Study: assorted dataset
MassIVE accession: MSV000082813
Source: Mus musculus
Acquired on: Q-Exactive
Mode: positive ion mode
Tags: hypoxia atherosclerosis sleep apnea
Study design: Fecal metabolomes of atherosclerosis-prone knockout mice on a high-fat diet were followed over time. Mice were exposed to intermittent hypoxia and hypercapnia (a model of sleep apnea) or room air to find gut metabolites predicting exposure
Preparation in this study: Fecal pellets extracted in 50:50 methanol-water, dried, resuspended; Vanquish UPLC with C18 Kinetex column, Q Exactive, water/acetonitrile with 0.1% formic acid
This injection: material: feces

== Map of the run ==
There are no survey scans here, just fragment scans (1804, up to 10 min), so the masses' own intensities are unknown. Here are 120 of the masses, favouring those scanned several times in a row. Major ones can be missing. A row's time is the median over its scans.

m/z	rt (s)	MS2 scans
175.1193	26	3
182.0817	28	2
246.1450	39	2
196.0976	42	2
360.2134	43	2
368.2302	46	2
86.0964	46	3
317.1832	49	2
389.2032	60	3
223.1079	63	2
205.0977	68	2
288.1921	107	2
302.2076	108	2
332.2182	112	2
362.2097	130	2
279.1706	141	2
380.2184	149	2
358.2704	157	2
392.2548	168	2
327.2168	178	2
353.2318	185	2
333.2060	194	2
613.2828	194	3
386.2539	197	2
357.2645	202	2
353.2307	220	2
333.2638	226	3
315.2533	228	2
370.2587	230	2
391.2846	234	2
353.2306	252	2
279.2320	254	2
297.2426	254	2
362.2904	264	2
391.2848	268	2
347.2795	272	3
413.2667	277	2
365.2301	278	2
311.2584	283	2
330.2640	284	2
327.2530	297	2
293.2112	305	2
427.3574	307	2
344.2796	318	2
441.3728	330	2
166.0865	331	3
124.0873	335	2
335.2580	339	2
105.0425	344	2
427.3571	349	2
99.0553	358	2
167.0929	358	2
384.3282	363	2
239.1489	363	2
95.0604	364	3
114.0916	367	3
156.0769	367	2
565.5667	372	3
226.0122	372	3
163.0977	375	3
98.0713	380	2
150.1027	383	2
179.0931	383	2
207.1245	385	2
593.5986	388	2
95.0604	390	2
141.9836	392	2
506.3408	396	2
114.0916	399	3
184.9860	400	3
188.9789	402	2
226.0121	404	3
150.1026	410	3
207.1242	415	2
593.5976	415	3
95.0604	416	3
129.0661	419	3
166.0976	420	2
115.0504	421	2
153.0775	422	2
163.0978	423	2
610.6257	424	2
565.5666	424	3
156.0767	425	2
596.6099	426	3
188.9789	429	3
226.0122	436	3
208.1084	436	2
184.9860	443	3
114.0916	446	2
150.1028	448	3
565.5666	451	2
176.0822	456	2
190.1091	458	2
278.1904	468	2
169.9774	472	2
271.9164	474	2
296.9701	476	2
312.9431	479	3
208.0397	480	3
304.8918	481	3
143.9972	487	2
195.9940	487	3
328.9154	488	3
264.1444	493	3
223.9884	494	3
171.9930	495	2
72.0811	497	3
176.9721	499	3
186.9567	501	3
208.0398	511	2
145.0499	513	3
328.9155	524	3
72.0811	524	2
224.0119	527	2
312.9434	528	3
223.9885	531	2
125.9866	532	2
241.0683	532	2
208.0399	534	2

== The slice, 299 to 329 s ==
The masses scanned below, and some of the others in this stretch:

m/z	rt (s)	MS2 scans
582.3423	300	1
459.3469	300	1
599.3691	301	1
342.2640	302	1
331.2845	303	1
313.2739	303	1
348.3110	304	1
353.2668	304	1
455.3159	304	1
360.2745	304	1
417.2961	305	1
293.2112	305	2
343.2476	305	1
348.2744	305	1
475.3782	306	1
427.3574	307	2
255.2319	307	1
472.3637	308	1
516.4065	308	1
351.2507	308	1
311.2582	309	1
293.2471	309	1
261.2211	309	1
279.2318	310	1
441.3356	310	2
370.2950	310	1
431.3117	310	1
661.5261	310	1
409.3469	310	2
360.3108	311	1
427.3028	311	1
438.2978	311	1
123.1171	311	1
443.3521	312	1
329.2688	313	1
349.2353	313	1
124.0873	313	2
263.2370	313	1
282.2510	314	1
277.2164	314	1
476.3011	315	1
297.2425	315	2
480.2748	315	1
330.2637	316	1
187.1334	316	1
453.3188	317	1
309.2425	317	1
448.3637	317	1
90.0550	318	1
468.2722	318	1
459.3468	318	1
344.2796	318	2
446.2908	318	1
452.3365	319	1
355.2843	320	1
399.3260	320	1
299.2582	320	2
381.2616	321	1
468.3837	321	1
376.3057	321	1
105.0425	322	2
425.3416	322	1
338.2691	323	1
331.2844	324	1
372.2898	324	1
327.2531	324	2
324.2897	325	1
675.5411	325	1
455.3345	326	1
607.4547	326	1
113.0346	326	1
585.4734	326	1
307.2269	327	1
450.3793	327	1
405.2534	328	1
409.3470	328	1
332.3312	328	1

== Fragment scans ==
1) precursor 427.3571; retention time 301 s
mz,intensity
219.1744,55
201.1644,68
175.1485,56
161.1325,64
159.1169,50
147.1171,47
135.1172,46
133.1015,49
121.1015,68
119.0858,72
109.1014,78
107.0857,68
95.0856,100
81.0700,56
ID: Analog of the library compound (CC(=CCCC(C)C1CCC2(C)C3=CCC4C(C)(C)C(=O)CCC4(C)C3CCC12C)C(=O)O); mass difference -27.9949, -CO. So [M+H]+ of C29H46O2. The scaffold is a hypothesis.
Peak formulas, by exact mass:
- 81.0700 C6H9+
- 95.0856 C7H11+
- 107.0857 C8H11+
- 109.1014 C8H13+
- 119.0858 C9H11+
- 133.1015 C10H13+
- 135.1172 C10H15+
- 147.1171 C11H15+
- 159.1169 C12H15+
- 161.1325 C12H17+
- 175.1485 C13H19+
- 201.1644 C15H21+
- 219.1744 C15H23O+

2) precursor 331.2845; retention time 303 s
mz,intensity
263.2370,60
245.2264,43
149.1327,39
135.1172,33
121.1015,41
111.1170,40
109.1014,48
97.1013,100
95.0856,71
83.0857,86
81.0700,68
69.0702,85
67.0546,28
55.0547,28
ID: Likely formula C19H38O4 ([M+H]+, ion C19H39O4+). Class: Fatty Acyls.
Peak formulas, by exact mass:
- 55.0547 C4H7+
- 67.0546 C5H7+
- 69.0702 C5H9+
- 81.0700 C6H9+
- 83.0857 C6H11+
- 95.0856 C7H11+
- 97.1013 C7H13+
- 109.1014 C8H13+
- 111.1170 C8H15+
- 135.1172 C10H15+
- 149.1327 C11H17+
- 245.2264 C18H29+
- 263.2370 C18H31O+
Chance of each structure for C19H38O4 [M+H]+:
- 0.18 methyl 9,18-dihydroxyoctadecanoate, COC(=O)CCCCCCCC(O)CCCCCCCCCO
- 0.16 methyl 10,18-dihydroxyoctadecanoate, COC(=O)CCCCCCCCC(O)CCCCCCCCO
- 0.04 methyl 9,10-dihydroxyoctadecanoate, CCCCCCCCC(O)C(O)CCCCCCCC(=O)OC
- 0.62 none of these

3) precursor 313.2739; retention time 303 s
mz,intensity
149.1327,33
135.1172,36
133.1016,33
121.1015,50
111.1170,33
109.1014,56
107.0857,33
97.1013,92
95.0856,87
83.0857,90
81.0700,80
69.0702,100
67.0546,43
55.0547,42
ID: Appears at about the same time as scan 2, and together they fit one molecule, C19H38O4, as [M+H]+ there and [M+H-H2O]+ here. That would make the ion C19H37O3+.
Peak formulas, by exact mass:
- 55.0547 C4H7+
- 67.0546 C5H7+
- 69.0702 C5H9+
- 81.0700 C6H9+
- 83.0857 C6H11+
- 95.0856 C7H11+
- 97.1013 C7H13+
- 107.0857 C8H11+
- 109.1014 C8H13+
- 111.1170 C8H15+
- 133.1016 C10H13+
- 135.1172 C10H15+
- 149.1327 C11H17+

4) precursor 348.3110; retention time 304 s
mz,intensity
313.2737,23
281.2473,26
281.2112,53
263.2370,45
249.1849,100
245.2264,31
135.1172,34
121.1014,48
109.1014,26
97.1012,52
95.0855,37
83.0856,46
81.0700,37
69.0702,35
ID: Comes out with scan 2, and the two masses fit one molecule, C19H38O4, as [M+H]+ there and [M+NH4]+ here. The ion is then C19H42NO4+.
Peak formulas, by exact mass:
- 69.0702 C5H9+
- 81.0700 C6H9+
- 83.0856 C6H11+
- 95.0855 C7H11+
- 97.1012 C7H13+
- 109.1014 C8H13+
- 135.1172 C10H15+
- 245.2264 C18H29+
- 263.2370 C18H31O+
- 281.2473 C18H33O2+
- 313.2737 C19H37O3+ (H2O + NH3 lost)

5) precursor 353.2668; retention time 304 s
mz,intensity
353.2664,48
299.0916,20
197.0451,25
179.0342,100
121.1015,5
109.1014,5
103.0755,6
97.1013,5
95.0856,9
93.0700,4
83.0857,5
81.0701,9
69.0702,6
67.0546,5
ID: Comes out with scan 2, and together they fit one molecule, C19H38O4, as [M+H]+ there and [M+Na]+ here. The ion is then C19H38NaO4+.

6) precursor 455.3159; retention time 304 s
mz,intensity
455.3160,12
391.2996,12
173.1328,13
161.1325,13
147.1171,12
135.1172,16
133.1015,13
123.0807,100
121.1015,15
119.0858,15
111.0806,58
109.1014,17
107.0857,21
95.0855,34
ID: Level 3: related to the [M+H-H2O]+ ion of enoxolone, CC1(C(=O)O)CCC2(C)CCC3(C)C(=CC(=O)C4C5(C)CCC(O)C(C)(C)C5CCC43C)C2C1, with +O -CH2 (+1.9793 Da). That gives C29H43O4+. The scaffold is a hypothesis.
Peak formulas, by exact mass:
- 95.0855 C7H11+
- 107.0857 C8H11+
- 109.1014 C8H13+
- 111.0806 C7H11O+
- 119.0858 C9H11+
- 123.0807 C8H11O+
- 133.1015 C10H13+
- 135.1172 C10H15+
- 147.1171 C11H15+
- 161.1325 C12H17+
- 173.1328 C13H17+
- 455.3160 C29H43O4+ precursor

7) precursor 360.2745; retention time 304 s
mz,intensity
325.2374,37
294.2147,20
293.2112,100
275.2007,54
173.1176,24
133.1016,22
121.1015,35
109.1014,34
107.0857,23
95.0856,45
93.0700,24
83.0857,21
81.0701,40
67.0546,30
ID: Likely formula C19H34O5 ([M+NH4]+, ion C19H38NO5+).
Peak formulas, by exact mass:
- 67.0546 C5H7+
- 81.0701 C6H9+
- 83.0857 C6H11+
- 93.0700 C7H9+
- 95.0856 C7H11+
- 107.0857 C8H11+
- 109.1014 C8H13+
- 133.1016 C10H13+
- 173.1176 C9H17O3+ (C10H21NO2 lost)
- 275.2007 C18H27O2+
- 293.2112 C18H29O3+
- 325.2374 C19H33O4+ (H2O + NH3 lost)

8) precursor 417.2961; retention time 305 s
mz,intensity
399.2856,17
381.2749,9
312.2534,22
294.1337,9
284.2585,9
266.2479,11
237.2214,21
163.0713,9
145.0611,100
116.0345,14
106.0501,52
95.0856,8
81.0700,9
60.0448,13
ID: Likely formula C21H40N2O6 ([M+H]+, ion C21H41N2O6+). Class: Carboxylic acids and derivatives.
Peak formulas, by exact mass:
- 60.0448 C2H6NO+
- 81.0700 C6H9+
- 95.0856 C7H11+
- 106.0501 C3H8NO3+
- 116.0345 C4H6NO3+
- 145.0611 C5H9N2O3+
- 163.0713 C5H11N2O4+
- 237.2214 C16H29O+ (C5H12N2O5 lost)
- 266.2479 C17H32NO+ (C4H9NO5 lost)
- 284.2585 C17H34NO2+ (C4H7NO4 lost)
- 312.2534 C18H34NO3+ (C3H7NO3 lost)
- 381.2749 C21H37N2O4+ (2 H2O lost)
- 399.2856 C21H39N2O5+ (H2O lost)
Chance of each structure for C21H40N2O6 [M+H]+:
- 0.15 CCCCCCCCCCCCCC(O)CC(=O)NCC(=O)NC(CO)C(=O)O (in silico)
- 0.06 CC(C)CCCCCCCCCCC(O)CC(=O)NCC(=O)NC(CO)C(=O)O (in silico)
- 0.79 none of these

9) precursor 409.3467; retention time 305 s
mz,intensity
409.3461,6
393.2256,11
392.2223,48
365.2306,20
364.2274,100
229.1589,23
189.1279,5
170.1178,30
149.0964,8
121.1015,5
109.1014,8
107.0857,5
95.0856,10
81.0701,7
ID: The ion is C29H45O+. A better scan would help confirm this. Some main peaks are unassigned, so the spectrum may be mixed.

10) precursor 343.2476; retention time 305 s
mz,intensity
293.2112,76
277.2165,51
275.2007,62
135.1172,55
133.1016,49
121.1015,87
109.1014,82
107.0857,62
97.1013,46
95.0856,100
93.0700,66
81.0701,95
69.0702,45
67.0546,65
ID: Comes out with scan 7, and together they fit one molecule, C19H34O5, as [M+NH4]+ there and [M+H]+ here. That would make the ion C19H35O5+.
Peak formulas, by exact mass:
- 67.0546 C5H7+
- 69.0702 C5H9+
- 81.0701 C6H9+
- 93.0700 C7H9+
- 95.0856 C7H11+
- 97.1013 C7H13+
- 107.0857 C8H11+
- 109.1014 C8H13+
- 133.1016 C10H13+
- 135.1172 C10H15+
- 275.2007 C18H27O2+
- 277.2165 C18H29O2+
- 293.2112 C18H29O3+

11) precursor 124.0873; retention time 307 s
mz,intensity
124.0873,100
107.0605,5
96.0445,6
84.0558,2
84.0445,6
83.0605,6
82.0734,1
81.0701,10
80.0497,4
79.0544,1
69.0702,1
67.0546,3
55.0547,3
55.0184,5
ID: The ion is C6H10N3+.

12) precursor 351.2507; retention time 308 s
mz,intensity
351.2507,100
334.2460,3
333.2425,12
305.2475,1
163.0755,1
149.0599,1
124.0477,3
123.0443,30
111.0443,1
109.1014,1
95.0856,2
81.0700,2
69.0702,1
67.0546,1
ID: Likely formula C19H36O4 ([M+Na]+, ion C19H36NaO4+). Another ion of the same compound would help confirm this.
Peak formulas, by exact mass:
- 81.0700 C6H9+
- 95.0856 C7H11+
- 123.0443 C7H7O2+
- 351.2507 C19H36NaO4+ precursor

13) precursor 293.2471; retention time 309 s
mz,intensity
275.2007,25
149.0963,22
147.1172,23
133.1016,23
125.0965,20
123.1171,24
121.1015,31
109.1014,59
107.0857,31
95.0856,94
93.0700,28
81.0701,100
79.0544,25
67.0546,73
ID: A weak lead: FA 18:3 methyl ester, C19H32O2, [M+H]+.
Peak formulas, by exact mass:
- 67.0546 C5H7+
- 79.0544 C6H7+
- 81.0701 C6H9+
- 93.0700 C7H9+
- 95.0856 C7H11+ (C12H22O2 lost)
- 107.0857 C8H11+ (C11H22O2 lost)
- 109.1014 C8H13+ (C11H20O2 lost)
- 123.1171 C9H15+ (C10H18O2 lost)
- 125.0965 C8H13O+ (C11H20O lost)
- 133.1016 C10H13+ (C9H20O2 lost)
- 147.1172 C11H15+ (C8H18O2 lost)
- 149.0963 C10H13O+ (C9H20O lost)

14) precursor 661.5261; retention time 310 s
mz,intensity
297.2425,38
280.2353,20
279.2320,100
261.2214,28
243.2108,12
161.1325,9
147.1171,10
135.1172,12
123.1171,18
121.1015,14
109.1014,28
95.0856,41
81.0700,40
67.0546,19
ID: Formula candidates: C37H73O9+, score 0.81. The first would be C37H72O9 as [M+H]+. Under C37H73O9+: assigned product ions: 297.2425 C18H33O3+, 279.2320 C18H31O2+, 261.2214 C18H29O+, 243.2108 C18H27+, 161.1325 C12H17+, 147.1171 C11H15+, 135.1172 C10H15+, 123.1171 C9H15+, 109.1014 C8H13+, 95.0856 C7H11+, 81.0700 C6H9+, 67.0546 C5H7+.

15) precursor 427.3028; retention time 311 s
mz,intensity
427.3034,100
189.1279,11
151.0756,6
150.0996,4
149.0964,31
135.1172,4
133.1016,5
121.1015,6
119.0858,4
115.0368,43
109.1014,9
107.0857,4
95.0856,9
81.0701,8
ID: Ion formula probably C22H44NaO6+.
Peak formulas, by exact mass:
- 81.0701 C6H9+
- 95.0856 C7H11+
- 107.0857 C8H11+
- 109.1014 C8H13+
- 115.0368 C3H8NaO3+
- 119.0858 C9H11+
- 133.1016 C10H13+
- 135.1172 C10H15+
- 149.0964 C10H13O+
- 151.0756 C9H11O2+
- 189.1279 C13H17O+
- 427.3034 C22H44NaO6+ precursor

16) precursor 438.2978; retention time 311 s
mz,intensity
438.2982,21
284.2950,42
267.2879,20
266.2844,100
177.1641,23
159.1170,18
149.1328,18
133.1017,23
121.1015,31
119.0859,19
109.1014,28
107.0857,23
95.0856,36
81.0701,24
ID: Likely the lipid LPE O-16:1 (C21H44NO6P, [M+H]+).
Peak formulas, by exact mass:
- 81.0701 C6H9+
- 95.0856 C7H11+
- 107.0857 C8H11+
- 109.1014 C8H13+
- 119.0859 C9H11+
- 133.1017 C10H13+
- 149.1328 C11H17+
- 159.1170 C12H15+
- 177.1641 C13H21+
- 266.2844 C18H36N+ (C3H9O6P lost)
- 284.2950 C18H38NO+ (C3H7O5P lost)
- 438.2982 C21H45NO6P+ precursor

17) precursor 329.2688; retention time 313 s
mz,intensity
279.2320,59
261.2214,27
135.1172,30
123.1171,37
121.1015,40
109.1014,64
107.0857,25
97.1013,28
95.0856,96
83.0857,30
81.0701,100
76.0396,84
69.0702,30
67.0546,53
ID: Elutes with scan 12, and the two masses fit one molecule, C19H36O4, as [M+Na]+ there and [M+H]+ here. A weak lead: FA 18:1;O2 methyl ester, C19H36O4, [M+H]+.
Peak formulas, by exact mass:
- 67.0546 C5H7+
- 69.0702 C5H9+
- 81.0701 C6H9+
- 83.0857 C6H11+
- 95.0856 C7H11+
- 97.1013 C7H13+
- 107.0857 C8H11+
- 109.1014 C8H13+
- 123.1171 C9H15+
- 135.1172 C10H15+
- 261.2214 C18H29O+
- 279.2320 C18H31O2+

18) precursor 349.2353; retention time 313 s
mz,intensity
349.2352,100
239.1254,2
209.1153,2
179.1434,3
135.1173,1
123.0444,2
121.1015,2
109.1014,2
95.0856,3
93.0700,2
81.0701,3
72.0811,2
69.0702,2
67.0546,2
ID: Likely formula C19H34O4 ([M+Na]+, ion C19H34NaO4+).
Peak formulas, by exact mass:
- 67.0546 C5H7+
- 69.0702 C5H9+
- 81.0701 C6H9+
- 93.0700 C7H9+
- 95.0856 C7H11+
- 109.1014 C8H13+
- 123.0444 C7H7O2+
- 135.1173 C10H15+
- 179.1434 C12H19O+ (C7H15NaO3 lost)
- 209.1153 C10H18NaO3+ (C9H16O lost)
- 239.1254 C11H20NaO4+ (C8H14 lost)
- 349.2352 C19H34NaO4+ precursor

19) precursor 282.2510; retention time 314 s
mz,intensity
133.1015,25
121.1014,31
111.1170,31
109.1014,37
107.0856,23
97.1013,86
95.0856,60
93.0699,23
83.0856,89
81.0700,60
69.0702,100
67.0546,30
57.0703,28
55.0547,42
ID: The ion is C18H33O2+. The selected precursor is its M+1 isotope peak.

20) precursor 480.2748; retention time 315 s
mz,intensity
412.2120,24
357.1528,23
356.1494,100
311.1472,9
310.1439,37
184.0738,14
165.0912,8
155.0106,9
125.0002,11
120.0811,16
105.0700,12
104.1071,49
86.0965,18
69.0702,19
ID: Mass differences fit C5H8 to 412.2120. Formula candidates: C29H38NO5+, score 0.64. The first would be C29H37NO5 as [M+H]+. Under C29H38NO5+: assigned ions: 412.2120 C24H30NO5+, 356.1494 C20H22NO5+, 310.1439 C19H20NO3+, 165.0912 C10H13O2+, 120.0811 C8H10N+, 105.0700 C8H9+, 104.1071 C5H14NO+, 86.0965 C5H12N+, 69.0702 C5H9+.

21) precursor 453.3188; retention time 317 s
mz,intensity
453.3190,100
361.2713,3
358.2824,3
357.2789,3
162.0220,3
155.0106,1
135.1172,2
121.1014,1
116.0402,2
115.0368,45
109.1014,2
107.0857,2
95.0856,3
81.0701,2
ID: Ion formula probably C24H46NaO6+.
Peak formulas, by exact mass:
- 81.0701 C6H9+
- 95.0856 C7H11+
- 109.1014 C8H13+
- 115.0368 C3H8NaO3+
- 357.2789 C24H37O2+
- 361.2713 C21H38NaO3+ (C3H8O3 lost)
- 453.3190 C24H46NaO6+ precursor

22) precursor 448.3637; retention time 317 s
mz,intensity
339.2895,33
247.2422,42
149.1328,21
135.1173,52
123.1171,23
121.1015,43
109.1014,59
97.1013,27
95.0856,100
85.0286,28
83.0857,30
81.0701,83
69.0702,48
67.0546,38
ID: Ion formula probably C24H50NO6+.
Peak formulas, by exact mass:
- 67.0546 C5H7+
- 69.0702 C5H9+
- 81.0701 C6H9+
- 83.0857 C6H11+
- 85.0286 C4H5O2+
- 95.0856 C7H11+
- 97.1013 C7H13+
- 109.1014 C8H13+
- 123.1171 C9H15+
- 135.1173 C10H15+
- 149.1328 C11H17+
- 339.2895 C21H39O3+

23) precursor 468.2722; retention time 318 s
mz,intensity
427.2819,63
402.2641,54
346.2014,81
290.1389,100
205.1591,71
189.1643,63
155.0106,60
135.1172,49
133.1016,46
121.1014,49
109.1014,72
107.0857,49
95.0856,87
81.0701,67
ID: Ion formula probably C26H39NNaO5+. Another ion of the same compound would help confirm this.
Peak formulas, by exact mass:
- 81.0701 C6H9+
- 95.0856 C7H11+
- 107.0857 C8H11+
- 109.1014 C8H13+
- 133.1016 C10H13+
- 135.1172 C10H15+
- 189.1643 C14H21+
- 205.1591 C14H21O+
- 290.1389 C16H20NO4+ (C10H19NaO lost)
- 346.2014 C20H28NO4+ (C6H11NaO lost)
- 402.2641 C24H36NO4+ (C2H3NaO lost)

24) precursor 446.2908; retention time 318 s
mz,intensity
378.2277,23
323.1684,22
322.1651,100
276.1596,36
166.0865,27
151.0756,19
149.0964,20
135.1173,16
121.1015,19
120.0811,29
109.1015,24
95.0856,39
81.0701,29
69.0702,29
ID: Likely formula C26H39NO5 ([M+H]+, ion C26H40NO5+).
Peak formulas, by exact mass:
- 69.0702 C5H9+
- 81.0701 C6H9+
- 95.0856 C7H11+
- 109.1015 C8H13+
- 120.0811 C8H10N+
- 135.1173 C10H15+
- 149.0964 C10H13O+
- 151.0756 C9H11O2+
- 166.0865 C9H12NO2+
- 276.1596 C16H22NO3+ (C10H18O2 lost)
- 322.1651 C17H24NO5+ (C9H16 lost)
- 378.2277 C21H32NO5+ (C5H8 lost)

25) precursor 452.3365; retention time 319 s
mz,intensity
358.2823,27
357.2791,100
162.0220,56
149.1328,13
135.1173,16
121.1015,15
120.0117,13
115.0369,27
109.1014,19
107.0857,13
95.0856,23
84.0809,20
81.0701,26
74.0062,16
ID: [M+NH4]+ of C26H42O5; a weak lead is CC(=O)OC1CC2CC(O)CCC2(C)C2CCC3(C)C(C(C)CCC(=O)O)CCC3C12 or something close to it. Class: Steroids and steroid derivatives.
Peak formulas, by exact mass:
- 81.0701 C6H9+
- 95.0856 C7H11+
- 107.0857 C8H11+
- 109.1014 C8H13+
- 135.1173 C10H15+
- 149.1328 C11H17+
- 357.2791 C24H37O2+
Chance of each structure for C26H42O5 [M+NH4]+:
- 0.19 CC(=O)OC1CC2CC(O)CCC2(C)C2CCC3(C)C(C(C)CCC(=O)O)CCC3C12
- 0.13 CC(=O)OC1CC2C(CCC3CC(O)CCC32C)C2CCC(C(C)CCC(=O)O)C12C
- 0.03 CC(=O)OC1CCC2(C)C(C1)CC(O)C1C2CCC2(C)C(C(C)CCC(=O)O)CCC12
- 0.65 none of these

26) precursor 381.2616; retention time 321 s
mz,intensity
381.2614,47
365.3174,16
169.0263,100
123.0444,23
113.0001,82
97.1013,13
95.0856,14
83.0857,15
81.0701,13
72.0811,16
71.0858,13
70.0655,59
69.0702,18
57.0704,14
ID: Fragments with one fitting formula: 123.0444 C7H7O2+, 97.1013 C7H13+, 95.0856 C7H11+, 83.0857 C6H11+, 81.0701 C6H9+, 72.0811 C4H10N+, 71.0858 C5H11+, 70.0655 C4H8N+, 69.0702 C5H9+, 57.0704 C4H9+. Often a marker: 70.0655 (proline immonium); isomers are possible.

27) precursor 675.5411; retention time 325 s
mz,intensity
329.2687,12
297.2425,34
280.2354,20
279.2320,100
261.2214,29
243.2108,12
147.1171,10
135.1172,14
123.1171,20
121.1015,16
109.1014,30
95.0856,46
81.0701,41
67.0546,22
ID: Formula candidates: C38H75O9+, score 0.87. The first would be C38H74O9 as [M+H]+. Under C38H75O9+: assigned ions: 329.2687 C19H37O4+, 297.2425 C18H33O3+, 279.2320 C18H31O2+, 261.2214 C18H29O+, 243.2108 C18H27+, 147.1171 C11H15+, 135.1172 C10H15+, 123.1171 C9H15+, 109.1014 C8H13+, 95.0856 C7H11+, 81.0701 C6H9+, 67.0546 C5H7+.

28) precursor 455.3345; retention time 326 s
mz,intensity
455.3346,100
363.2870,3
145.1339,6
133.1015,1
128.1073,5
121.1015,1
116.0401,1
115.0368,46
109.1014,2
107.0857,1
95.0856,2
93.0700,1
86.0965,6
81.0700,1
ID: Fragments with one fitting formula: 145.1339 C7H17N2O+, 128.1073 C7H14NO+, 86.0965 C5H12N+. Formula candidates: C22H43N6O4+, score 0.23.

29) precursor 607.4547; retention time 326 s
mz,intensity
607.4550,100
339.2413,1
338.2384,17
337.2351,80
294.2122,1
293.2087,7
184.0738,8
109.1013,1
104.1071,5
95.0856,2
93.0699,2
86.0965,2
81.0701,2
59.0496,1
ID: Ion formula probably C34H64NaO7+.
Peak formulas, by exact mass:
- 293.2087 C16H30NaO3+
- 337.2351 C18H34NaO4+
- 607.4550 C34H64NaO7+ precursor

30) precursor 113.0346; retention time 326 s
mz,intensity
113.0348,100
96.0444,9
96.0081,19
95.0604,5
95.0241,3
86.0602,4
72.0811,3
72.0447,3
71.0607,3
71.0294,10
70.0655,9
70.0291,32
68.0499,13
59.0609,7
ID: [M+H]+ of C4H4N2O2; best candidate, uncertain: Uracil, O=c1cc[nH]c(=O)[nH]1.

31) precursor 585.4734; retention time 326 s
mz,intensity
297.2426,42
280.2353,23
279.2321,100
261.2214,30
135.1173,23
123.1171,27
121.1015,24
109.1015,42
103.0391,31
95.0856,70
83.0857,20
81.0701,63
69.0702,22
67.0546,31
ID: Ion formula probably C34H65O7+.
Peak formulas, by exact mass:
- 67.0546 C5H7+
- 69.0702 C5H9+
- 81.0701 C6H9+
- 83.0857 C6H11+
- 95.0856 C7H11+
- 103.0391 C4H7O3+
- 109.1015 C8H13+
- 123.1171 C9H15+
- 135.1173 C10H15+
- 261.2214 C18H29O+
- 279.2321 C18H31O2+
- 297.2426 C18H33O3+

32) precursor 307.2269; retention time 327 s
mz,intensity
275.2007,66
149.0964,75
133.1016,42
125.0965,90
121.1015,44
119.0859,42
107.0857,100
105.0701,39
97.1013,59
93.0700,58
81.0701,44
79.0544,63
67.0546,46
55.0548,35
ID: A weak lead: FA 18:4;O methyl ester, C19H30O3, [M+H]+.
Peak formulas, by exact mass:
- 55.0548 C4H7+
- 67.0546 C5H7+
- 79.0544 C6H7+
- 81.0701 C6H9+
- 93.0700 C7H9+
- 97.1013 C7H13+
- 105.0701 C8H9+
- 107.0857 C8H11+
- 119.0859 C9H11+ (C10H20O3 lost)
- 125.0965 C8H13O+ (C11H18O2 lost)
- 133.1016 C10H13+ (C9H18O3 lost)
- 149.0964 C10H13O+ (C9H18O2 lost)
- 275.2007 C18H27O2+ (CH4O lost)

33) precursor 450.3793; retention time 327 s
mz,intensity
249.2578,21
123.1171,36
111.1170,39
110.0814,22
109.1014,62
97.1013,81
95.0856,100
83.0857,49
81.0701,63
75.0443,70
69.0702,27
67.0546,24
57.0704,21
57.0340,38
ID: Likely formula C24H48O6 ([M+NH4]+, ion C24H52NO6+).
Peak formulas, by exact mass:
- 57.0340 C3H5O+
- 57.0704 C4H9+
- 67.0546 C5H7+
- 69.0702 C5H9+
- 75.0443 C3H7O2+
- 81.0701 C6H9+
- 83.0857 C6H11+
- 95.0856 C7H11+
- 97.1013 C7H13+
- 109.1014 C8H13+
- 111.1170 C8H15+
- 123.1171 C9H15+

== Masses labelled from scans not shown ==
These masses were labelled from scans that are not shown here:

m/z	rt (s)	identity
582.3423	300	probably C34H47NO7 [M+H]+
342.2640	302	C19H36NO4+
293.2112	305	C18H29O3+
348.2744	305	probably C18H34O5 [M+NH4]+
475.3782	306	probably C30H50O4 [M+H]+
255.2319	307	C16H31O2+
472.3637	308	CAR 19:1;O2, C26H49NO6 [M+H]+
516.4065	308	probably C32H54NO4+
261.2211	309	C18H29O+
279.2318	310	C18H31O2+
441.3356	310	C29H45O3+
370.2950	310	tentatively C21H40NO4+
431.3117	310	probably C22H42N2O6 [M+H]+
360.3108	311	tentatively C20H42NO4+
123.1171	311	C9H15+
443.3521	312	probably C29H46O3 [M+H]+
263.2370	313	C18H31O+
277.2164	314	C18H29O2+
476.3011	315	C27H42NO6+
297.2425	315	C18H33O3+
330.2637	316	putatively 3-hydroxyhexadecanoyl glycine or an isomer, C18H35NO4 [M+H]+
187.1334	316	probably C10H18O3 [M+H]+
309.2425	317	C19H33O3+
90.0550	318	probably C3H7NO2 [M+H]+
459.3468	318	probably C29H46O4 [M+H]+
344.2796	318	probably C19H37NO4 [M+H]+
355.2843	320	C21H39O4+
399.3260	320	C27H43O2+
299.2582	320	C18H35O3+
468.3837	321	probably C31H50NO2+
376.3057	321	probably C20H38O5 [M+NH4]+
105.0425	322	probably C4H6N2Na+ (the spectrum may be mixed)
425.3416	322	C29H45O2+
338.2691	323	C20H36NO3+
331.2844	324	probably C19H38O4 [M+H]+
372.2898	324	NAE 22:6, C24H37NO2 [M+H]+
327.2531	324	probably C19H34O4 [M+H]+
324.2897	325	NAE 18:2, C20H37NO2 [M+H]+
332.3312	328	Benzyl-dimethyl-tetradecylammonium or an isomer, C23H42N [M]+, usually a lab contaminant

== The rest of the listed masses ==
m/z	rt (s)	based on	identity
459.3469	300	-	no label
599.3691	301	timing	probably [M+NH4]+ of the molecule that gives 582.3423 (C34H47NO7)
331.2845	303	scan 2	probably C19H38O4 [M+H]+
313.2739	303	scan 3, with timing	probably [M+H-H2O]+ of the molecule that gives 331.2845 (C19H38O4)
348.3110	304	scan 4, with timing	probably [M+NH4]+ of the molecule that gives 331.2845 (C19H38O4)
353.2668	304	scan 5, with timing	probably [M+Na]+ of the molecule that gives 331.2845 (C19H38O4)
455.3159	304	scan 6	C29H43O4+
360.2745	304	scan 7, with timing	probably [M+NH4]+ of the molecule that gives 343.2476 (C19H34O5)
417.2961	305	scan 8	probably C21H40N2O6 [M+H]+
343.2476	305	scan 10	probably C19H34O5 [M+H]+
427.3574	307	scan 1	probably C29H46O2 [M+H]+
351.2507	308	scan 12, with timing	probably [M+Na]+ of the molecule that gives 329.2688 (tentatively FA 18:1;O2 methyl ester)
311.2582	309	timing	probably [M+H-H2O]+ of the molecule that gives 329.2688 (tentatively FA 18:1;O2 methyl ester)
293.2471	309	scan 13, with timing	tentatively FA 18:3 methyl ester, C19H32O2 [M+H]+, though it may just be [M+H-2H2O]+ of the molecule that gives 329.2688 (tentatively FA 18:1;O2 methyl ester)
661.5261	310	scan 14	no label
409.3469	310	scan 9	probably C29H45O+ (the spectrum may be mixed)
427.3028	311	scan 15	tentatively C22H44NaO6+
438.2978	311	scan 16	likely LPE O-16:1, C21H44NO6P [M+H]+
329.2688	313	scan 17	tentatively FA 18:1;O2 methyl ester, C19H36O4 [M+H]+
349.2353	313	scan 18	probably C19H34O4 [M+Na]+
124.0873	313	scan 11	probably C6H10N3+
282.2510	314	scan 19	perhaps an isotope peak of C18H33O2+
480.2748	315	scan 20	no label
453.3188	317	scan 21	tentatively C24H46NaO6+
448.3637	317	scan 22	tentatively C24H50NO6+
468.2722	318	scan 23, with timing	probably [M+Na]+ of the molecule that gives 446.2908 (C26H39NO5)
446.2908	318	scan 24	probably C26H39NO5 [M+H]+
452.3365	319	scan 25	tentatively CC(=O)OC1CC2CC(O)CCC2(C)C2CCC3(C)C(C(C)CCC(=O)O)CCC3C12 or an isomer, C26H42O5 [M+NH4]+
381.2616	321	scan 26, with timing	probably [M+Na]+ of the molecule that gives 376.3057 (C20H38O5)
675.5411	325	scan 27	no label
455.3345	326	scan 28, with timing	probably [M+Na]+ of the molecule that gives 450.3793 (C24H48O6)
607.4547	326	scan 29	tentatively C34H64NaO7+
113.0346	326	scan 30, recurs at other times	tentatively Uracil, C4H4N2O2 [M+H]+ (perhaps background, or a peak's tail)
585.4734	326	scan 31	tentatively C34H65O7+
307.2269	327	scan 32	tentatively FA 18:4;O methyl ester, C19H30O3 [M+H]+
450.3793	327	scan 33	probably C24H48O6 [M+NH4]+
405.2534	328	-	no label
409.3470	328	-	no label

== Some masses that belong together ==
- At 300 s, 2 masses probably come from one molecule, C34H47NO7: 582.3423 [M+H]+ and 599.3691 [M+NH4]+.
- At 303 s, 4 masses probably come from one molecule, C19H38O4: 331.2845 [M+H]+, 353.2668 [M+Na]+, 348.3110 [M+NH4]+ and 313.2739 [M+H-H2O]+.
- At 305 s, 2 masses probably come from one molecule, C19H34O5: 343.2476 [M+H]+ and 360.2745 [M+NH4]+.
- At 313 s, 3 masses probably come from one molecule, tentatively FA 18:1;O2 methyl ester (C19H36O4): 329.2688 [M+H]+, 351.2507 [M+Na]+ and 311.2582 [M+H-H2O]+.
- At 318 s, 2 masses probably come from one molecule, C26H39NO5: 446.2908 [M+H]+ and 468.2722 [M+Na]+.
- At 321 s, 2 masses probably come from one molecule, C20H38O5: 376.3057 [M+NH4]+ and 381.2616 [M+Na]+.
- At 327 s, 2 masses probably come from one molecule, C24H48O6: 450.3793 [M+NH4]+ and 455.3345 [M+Na]+.